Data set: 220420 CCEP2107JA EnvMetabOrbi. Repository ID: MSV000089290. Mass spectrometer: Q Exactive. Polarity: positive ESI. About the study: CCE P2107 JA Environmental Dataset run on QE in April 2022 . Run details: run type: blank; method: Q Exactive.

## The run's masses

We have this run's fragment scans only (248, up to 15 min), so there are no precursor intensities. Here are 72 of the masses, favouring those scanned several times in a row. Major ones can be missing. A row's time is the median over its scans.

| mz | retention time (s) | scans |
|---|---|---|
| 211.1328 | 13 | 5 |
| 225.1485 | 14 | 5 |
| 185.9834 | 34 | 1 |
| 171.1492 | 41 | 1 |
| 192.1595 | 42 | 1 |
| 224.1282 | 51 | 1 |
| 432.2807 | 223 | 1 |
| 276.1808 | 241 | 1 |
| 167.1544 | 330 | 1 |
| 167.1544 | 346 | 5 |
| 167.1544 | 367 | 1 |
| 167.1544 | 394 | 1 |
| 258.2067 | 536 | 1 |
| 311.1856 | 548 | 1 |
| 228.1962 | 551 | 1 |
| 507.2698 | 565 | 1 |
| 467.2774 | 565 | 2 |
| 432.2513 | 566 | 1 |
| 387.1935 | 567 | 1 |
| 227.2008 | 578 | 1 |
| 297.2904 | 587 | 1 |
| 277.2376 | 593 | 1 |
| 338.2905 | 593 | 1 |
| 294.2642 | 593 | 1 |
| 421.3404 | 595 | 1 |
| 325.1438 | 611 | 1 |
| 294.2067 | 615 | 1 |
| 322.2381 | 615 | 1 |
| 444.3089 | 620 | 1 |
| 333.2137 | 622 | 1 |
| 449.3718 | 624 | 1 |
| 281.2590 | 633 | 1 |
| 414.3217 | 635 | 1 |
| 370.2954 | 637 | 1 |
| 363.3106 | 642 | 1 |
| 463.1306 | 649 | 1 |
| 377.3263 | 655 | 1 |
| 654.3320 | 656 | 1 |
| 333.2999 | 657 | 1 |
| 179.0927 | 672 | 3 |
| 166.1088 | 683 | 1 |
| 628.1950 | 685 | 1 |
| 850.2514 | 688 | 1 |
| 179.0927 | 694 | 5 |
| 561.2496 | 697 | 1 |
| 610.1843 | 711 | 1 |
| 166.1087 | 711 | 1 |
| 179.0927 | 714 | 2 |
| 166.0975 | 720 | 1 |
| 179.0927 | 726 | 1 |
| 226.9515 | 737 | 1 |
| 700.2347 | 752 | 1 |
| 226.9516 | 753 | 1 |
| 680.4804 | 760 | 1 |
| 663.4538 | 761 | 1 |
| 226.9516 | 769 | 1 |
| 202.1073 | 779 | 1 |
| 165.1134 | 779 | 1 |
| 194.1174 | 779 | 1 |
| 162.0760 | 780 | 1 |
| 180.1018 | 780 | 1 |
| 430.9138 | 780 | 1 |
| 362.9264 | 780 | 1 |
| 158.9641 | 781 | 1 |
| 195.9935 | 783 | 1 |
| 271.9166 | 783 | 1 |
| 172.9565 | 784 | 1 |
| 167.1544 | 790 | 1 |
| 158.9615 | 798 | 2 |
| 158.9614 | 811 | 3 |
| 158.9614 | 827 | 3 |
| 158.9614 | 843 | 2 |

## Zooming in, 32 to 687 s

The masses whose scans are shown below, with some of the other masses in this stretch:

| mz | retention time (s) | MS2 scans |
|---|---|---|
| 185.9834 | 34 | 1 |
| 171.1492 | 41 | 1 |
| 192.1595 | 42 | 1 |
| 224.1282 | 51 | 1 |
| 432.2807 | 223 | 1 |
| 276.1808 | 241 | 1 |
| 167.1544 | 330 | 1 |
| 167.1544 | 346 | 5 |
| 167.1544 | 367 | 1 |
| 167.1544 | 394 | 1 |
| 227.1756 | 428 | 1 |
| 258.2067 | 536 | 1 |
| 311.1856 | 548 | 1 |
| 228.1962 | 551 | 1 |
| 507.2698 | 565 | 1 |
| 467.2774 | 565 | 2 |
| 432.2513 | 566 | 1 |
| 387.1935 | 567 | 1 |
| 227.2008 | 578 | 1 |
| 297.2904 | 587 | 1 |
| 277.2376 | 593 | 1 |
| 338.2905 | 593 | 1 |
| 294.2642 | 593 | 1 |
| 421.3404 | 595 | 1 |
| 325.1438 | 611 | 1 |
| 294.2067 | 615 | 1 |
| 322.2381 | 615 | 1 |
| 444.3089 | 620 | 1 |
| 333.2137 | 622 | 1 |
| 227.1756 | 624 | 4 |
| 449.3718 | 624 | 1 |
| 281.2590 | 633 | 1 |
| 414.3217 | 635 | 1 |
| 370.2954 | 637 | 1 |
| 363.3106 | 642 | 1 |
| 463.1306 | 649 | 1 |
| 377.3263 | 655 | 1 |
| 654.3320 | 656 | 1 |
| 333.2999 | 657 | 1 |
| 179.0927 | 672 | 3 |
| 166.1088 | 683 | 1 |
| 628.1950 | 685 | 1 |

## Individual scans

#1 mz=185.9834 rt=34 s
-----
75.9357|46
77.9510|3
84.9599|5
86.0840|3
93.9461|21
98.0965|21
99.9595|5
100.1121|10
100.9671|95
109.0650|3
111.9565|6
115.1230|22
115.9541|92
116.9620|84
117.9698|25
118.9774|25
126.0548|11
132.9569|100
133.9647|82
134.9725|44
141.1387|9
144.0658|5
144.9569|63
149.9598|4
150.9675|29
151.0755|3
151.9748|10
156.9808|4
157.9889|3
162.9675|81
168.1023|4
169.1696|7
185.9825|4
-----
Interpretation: Reads as inorganic or metal-containing ion.

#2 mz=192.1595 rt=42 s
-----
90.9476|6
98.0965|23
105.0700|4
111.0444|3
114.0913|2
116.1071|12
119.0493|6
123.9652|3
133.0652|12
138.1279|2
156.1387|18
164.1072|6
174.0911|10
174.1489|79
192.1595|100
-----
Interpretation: Precursor loses H2O to 174.1489, 2 H2O to 156.1387. Likely Triisopropanolamine, CC(O)CN(CC(C)O)CC(C)O (C9H21NO3, [M+H]+).
Candidates for C9H21NO3 [M+H]+, with the chance of each: Triisopropanolamine, CC(O)CN(CC(C)O)CC(C)O: 83% | not listed: 17%

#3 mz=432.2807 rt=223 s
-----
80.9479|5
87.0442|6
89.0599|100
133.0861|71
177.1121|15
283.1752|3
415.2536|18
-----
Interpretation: Precursor loses NH3 to 415.2536. Likely Nonaethylene glycol, OCCOCCOCCOCCOCCOCCOCCOCCOCCO (C18H38O10, [M+NH4]+).
Candidates for C18H38O10 [M+NH4]+, with the chance of each: Nonaethylene glycol, OCCOCCOCCOCCOCCOCCOCCOCCOCCO: 88% | not listed: 12%

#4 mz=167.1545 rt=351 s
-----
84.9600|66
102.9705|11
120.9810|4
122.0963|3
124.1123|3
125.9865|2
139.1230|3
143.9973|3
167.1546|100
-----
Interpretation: Ion formula probably C10H19N2+. The call may need more than this one scan.

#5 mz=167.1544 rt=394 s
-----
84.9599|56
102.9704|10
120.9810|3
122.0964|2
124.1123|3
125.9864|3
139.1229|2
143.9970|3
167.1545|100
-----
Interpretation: Ion formula probably C10H19N2+. The call may need more than this one scan.

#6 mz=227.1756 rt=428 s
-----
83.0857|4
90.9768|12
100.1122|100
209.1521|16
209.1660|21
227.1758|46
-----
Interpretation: Precursor loses H2O to 209.1660. Likely formula C12H22N2O2 ([M+H]+, ion C12H23N2O2+).
Candidates for C12H22N2O2 [M+H]+, with the chance of each: 1,8-diazacyclotetradecane-2,7-dione, O=C1CCCCC(=O)NCCCCCCN1: 58% | not listed: 42%

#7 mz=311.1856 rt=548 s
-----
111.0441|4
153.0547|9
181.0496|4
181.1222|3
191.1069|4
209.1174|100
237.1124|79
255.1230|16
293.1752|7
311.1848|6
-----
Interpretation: Precursor loses C4H8 to 255.1230. Likely formula C17H26O5 ([M+H]+, ion C17H27O5+).

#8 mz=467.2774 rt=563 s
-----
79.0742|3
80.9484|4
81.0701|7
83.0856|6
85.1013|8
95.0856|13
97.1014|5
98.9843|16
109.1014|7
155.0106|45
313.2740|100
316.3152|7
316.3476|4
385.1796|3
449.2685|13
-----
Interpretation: Precursor loses H2O to 449.2685. Ion formula probably C22H44O8P+.

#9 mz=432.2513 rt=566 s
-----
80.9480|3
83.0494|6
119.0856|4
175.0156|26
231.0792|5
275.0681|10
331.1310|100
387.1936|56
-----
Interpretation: Precursor loses C2H7N to 387.1936. Fragments with one fitting formula: 83.0494 C5H7O+. Formula candidates: C21H39NO6P+, score 0.43.

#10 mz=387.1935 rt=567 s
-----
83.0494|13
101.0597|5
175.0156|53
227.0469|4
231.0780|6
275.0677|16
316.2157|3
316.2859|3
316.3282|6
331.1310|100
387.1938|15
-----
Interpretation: Precursor loses C4H8 to 331.1310. Fragments with one fitting formula: 101.0597 C5H9O2+, 83.0494 C5H7O+. Formula candidates: C19H32O6P+, score 0.58; C24H28NaO3+, score 0.09. The first would be C19H31O6P as [M+H]+.

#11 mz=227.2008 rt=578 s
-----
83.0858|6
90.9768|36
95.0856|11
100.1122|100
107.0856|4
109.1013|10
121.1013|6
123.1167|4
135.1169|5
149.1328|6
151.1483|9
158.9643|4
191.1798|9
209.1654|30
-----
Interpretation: Likely formula C14H26O2 ([M+H]+, ion C14H27O2+). Some main peaks are unassigned, so the spectrum may be mixed.

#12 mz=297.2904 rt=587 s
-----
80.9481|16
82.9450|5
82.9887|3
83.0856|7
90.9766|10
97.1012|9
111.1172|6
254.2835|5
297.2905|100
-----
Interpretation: Ion formula probably C18H37N2O+.

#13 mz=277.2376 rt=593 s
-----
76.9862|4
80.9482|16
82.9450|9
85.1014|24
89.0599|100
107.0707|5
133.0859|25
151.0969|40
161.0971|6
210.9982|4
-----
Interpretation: Likely 2-[2-(2-nonoxyethoxy)ethoxy]ethanol, CCCCCCCCCOCCOCCOCCO (C15H32O4, [M+H]+).
Candidates for C15H32O4 [M+H]+, with the chance of each: 2-[2-(2-nonoxyethoxy)ethoxy]ethanol, CCCCCCCCCOCCOCCOCCO: 73% | 2-[2-[2-(2-methyloctoxy)ethoxy]ethoxy]ethanol, CCCCCCC(C)COCCOCCOCCO: 3% | not listed: 24%

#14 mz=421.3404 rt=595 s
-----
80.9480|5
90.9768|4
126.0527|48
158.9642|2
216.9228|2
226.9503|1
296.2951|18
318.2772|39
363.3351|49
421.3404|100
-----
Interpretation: [M+Na]+ of C23H46N2O3; probably pendecamaine, CCCCCCCCCCCCCCCC(=O)NCCC[N+](C)(C)CC(=O)[O-] or a near isomer.

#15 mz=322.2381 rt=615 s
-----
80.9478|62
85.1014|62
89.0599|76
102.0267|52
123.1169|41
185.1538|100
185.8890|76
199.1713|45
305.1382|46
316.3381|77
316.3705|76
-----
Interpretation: Ion formula probably C19H32NO3+.

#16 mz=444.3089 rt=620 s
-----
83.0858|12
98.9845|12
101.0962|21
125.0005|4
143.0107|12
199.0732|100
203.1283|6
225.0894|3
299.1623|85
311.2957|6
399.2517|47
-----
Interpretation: Precursor loses C2H7N to 399.2517. Likely formula C20H43O7P ([M+NH4]+, ion C20H47NO7P+).
Candidates for C20H43O7P [M+NH4]+, with the chance of each: CCCCCCOCCOP(=O)(OCCOCCCC)OCCOCCCC (in silico): 10% | not listed: 90%

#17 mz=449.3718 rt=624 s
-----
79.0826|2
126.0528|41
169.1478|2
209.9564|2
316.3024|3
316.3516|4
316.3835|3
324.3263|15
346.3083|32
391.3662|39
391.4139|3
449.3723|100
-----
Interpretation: [M+Na]+ of C25H50N2O3; a weak lead is carboxymethyl-dimethyl-[3-(octadecanoylamino)propyl]azanium, CCCCCCCCCCCCCCCCCC(=O)NCCC[N+](C)(C)CC(=O)[O-] or something close to it.

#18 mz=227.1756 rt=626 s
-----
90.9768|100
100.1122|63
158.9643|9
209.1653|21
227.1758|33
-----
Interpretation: Precursor loses H2O to 209.1653. Ion formula probably C12H23N2O2+. The call may need more than this one scan.

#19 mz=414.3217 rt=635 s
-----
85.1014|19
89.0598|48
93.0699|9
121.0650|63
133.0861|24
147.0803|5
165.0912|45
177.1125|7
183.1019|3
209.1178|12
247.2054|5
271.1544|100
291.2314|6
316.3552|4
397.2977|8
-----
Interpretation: Likely formula C23H40O5 ([M+NH4]+, ion C23H44NO5+).

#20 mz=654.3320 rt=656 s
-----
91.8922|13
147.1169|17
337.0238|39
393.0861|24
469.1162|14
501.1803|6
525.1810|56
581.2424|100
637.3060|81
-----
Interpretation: Precursor loses NH3 to 637.3060. Tentatively CC(C)(C)c1ccc(OP2(=O)OCC3(CO2)COP(=O)(Oc2ccc(C(C)(C)C)cc2C(C)(C)C)OC3)c(C(C)(C)C)c1 (C33H50O8P2, [M+NH4]+).
Candidates for C33H50O8P2 [M+NH4]+, with the chance of each: CC(C)(C)c1ccc(OP2(=O)OCC3(CO2)COP(=O)(Oc2ccc(C(C)(C)C)cc2C(C)(C)C)OC3)c(C(C)(C)C)c1: 66% | not listed: 34%

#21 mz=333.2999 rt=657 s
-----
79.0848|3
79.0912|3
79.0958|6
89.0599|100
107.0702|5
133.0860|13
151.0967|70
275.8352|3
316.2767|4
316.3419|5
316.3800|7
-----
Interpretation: [M+H]+ of C19H40O4; a weak lead is 2-[2-(2-tridecoxyethoxy)ethoxy]ethanol, CCCCCCCCCCCCCOCCOCCOCCO or something close to it.

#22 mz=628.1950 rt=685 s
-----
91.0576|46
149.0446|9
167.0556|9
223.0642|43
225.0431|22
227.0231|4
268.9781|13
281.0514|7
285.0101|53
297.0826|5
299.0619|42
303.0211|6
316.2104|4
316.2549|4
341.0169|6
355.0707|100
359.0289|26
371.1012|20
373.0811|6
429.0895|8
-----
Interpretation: Reads as siloxane background ion.

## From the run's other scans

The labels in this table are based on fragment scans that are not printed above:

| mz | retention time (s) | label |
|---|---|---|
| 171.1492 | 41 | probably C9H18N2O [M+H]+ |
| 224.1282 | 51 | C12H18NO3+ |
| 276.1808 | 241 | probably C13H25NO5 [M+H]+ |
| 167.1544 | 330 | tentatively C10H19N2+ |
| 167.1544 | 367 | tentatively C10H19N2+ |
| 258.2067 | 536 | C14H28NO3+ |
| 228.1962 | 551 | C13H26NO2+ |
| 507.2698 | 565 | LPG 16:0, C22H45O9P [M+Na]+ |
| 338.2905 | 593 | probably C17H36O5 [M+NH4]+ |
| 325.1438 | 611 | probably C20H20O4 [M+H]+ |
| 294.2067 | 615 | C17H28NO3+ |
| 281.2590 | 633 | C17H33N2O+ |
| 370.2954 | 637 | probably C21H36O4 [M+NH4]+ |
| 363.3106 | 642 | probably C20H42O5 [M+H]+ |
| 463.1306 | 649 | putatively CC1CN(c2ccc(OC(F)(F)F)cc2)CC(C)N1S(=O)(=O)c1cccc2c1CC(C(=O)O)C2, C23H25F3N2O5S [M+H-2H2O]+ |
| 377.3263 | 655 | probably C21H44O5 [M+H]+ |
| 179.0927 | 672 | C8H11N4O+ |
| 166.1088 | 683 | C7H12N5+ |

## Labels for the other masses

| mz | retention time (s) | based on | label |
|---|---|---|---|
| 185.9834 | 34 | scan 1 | probably an inorganic or metal-containing ion |
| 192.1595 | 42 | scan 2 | likely Triisopropanolamine, C9H21NO3 [M+H]+, usually a lab contaminant |
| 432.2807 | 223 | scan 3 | likely Nonaethylene glycol, C18H38O10 [M+NH4]+, usually a lab contaminant |
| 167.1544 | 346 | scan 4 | tentatively C10H19N2+ |
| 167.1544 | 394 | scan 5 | tentatively C10H19N2+ |
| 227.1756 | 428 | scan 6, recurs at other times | probably C12H22N2O2 [M+H]+ (perhaps background, or a peak's tail) |
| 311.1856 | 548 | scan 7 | probably C17H26O5 [M+H]+ |
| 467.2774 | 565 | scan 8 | tentatively C22H44O8P+ |
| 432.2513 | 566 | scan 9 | unknown |
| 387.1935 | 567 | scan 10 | unknown |
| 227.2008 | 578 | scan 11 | probably C14H26O2 [M+H]+ (the spectrum may be mixed) |
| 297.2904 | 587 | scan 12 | tentatively C18H37N2O+ |
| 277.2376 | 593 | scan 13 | likely 2-[2-(2-nonoxyethoxy)ethoxy]ethanol, C15H32O4 [M+H]+, usually a lab contaminant |
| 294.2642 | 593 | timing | probably [M+NH4]+ of the molecule that gives 277.2376 (likely 2-[2-(2-nonoxyethoxy)ethoxy]ethanol), usually a lab contaminant |
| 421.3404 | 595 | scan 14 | likely pendecamaine or an isomer, C23H46N2O3 [M+Na]+, usually a lab contaminant |
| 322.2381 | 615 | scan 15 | tentatively C19H32NO3+ |
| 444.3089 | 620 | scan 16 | probably C20H43O7P [M+NH4]+ |
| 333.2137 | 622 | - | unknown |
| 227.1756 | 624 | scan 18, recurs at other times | tentatively C12H23N2O2+ (perhaps background, or a peak's tail) |
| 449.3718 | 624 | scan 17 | tentatively carboxymethyl-dimethyl-[3-(octadecanoylamino)propyl]azanium or an isomer, C25H50N2O3 [M+Na]+, usually a lab contaminant |
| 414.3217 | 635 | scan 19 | probably C23H40O5 [M+NH4]+ |
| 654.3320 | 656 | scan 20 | tentatively CC(C)(C)c1ccc(OP2(=O)OCC3(CO2)COP(=O)(Oc2ccc(C(C)(C)C)cc2C(C)(C)C)OC3)c(C(C)(C)C)c1, C33H50O8P2 [M+NH4]+, usually a lab contaminant |
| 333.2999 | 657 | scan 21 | tentatively 2-[2-(2-tridecoxyethoxy)ethoxy]ethanol or an isomer, C19H40O4 [M+H]+, usually a lab contaminant |
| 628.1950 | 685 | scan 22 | probably a siloxane background ion |

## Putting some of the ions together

- At 593 s, 2 masses probably come from one molecule, likely 2-[2-(2-nonoxyethoxy)ethoxy]ethanol (C15H32O4), usually a lab contaminant: 277.2376 [M+H]+ and 294.2642 [M+NH4]+.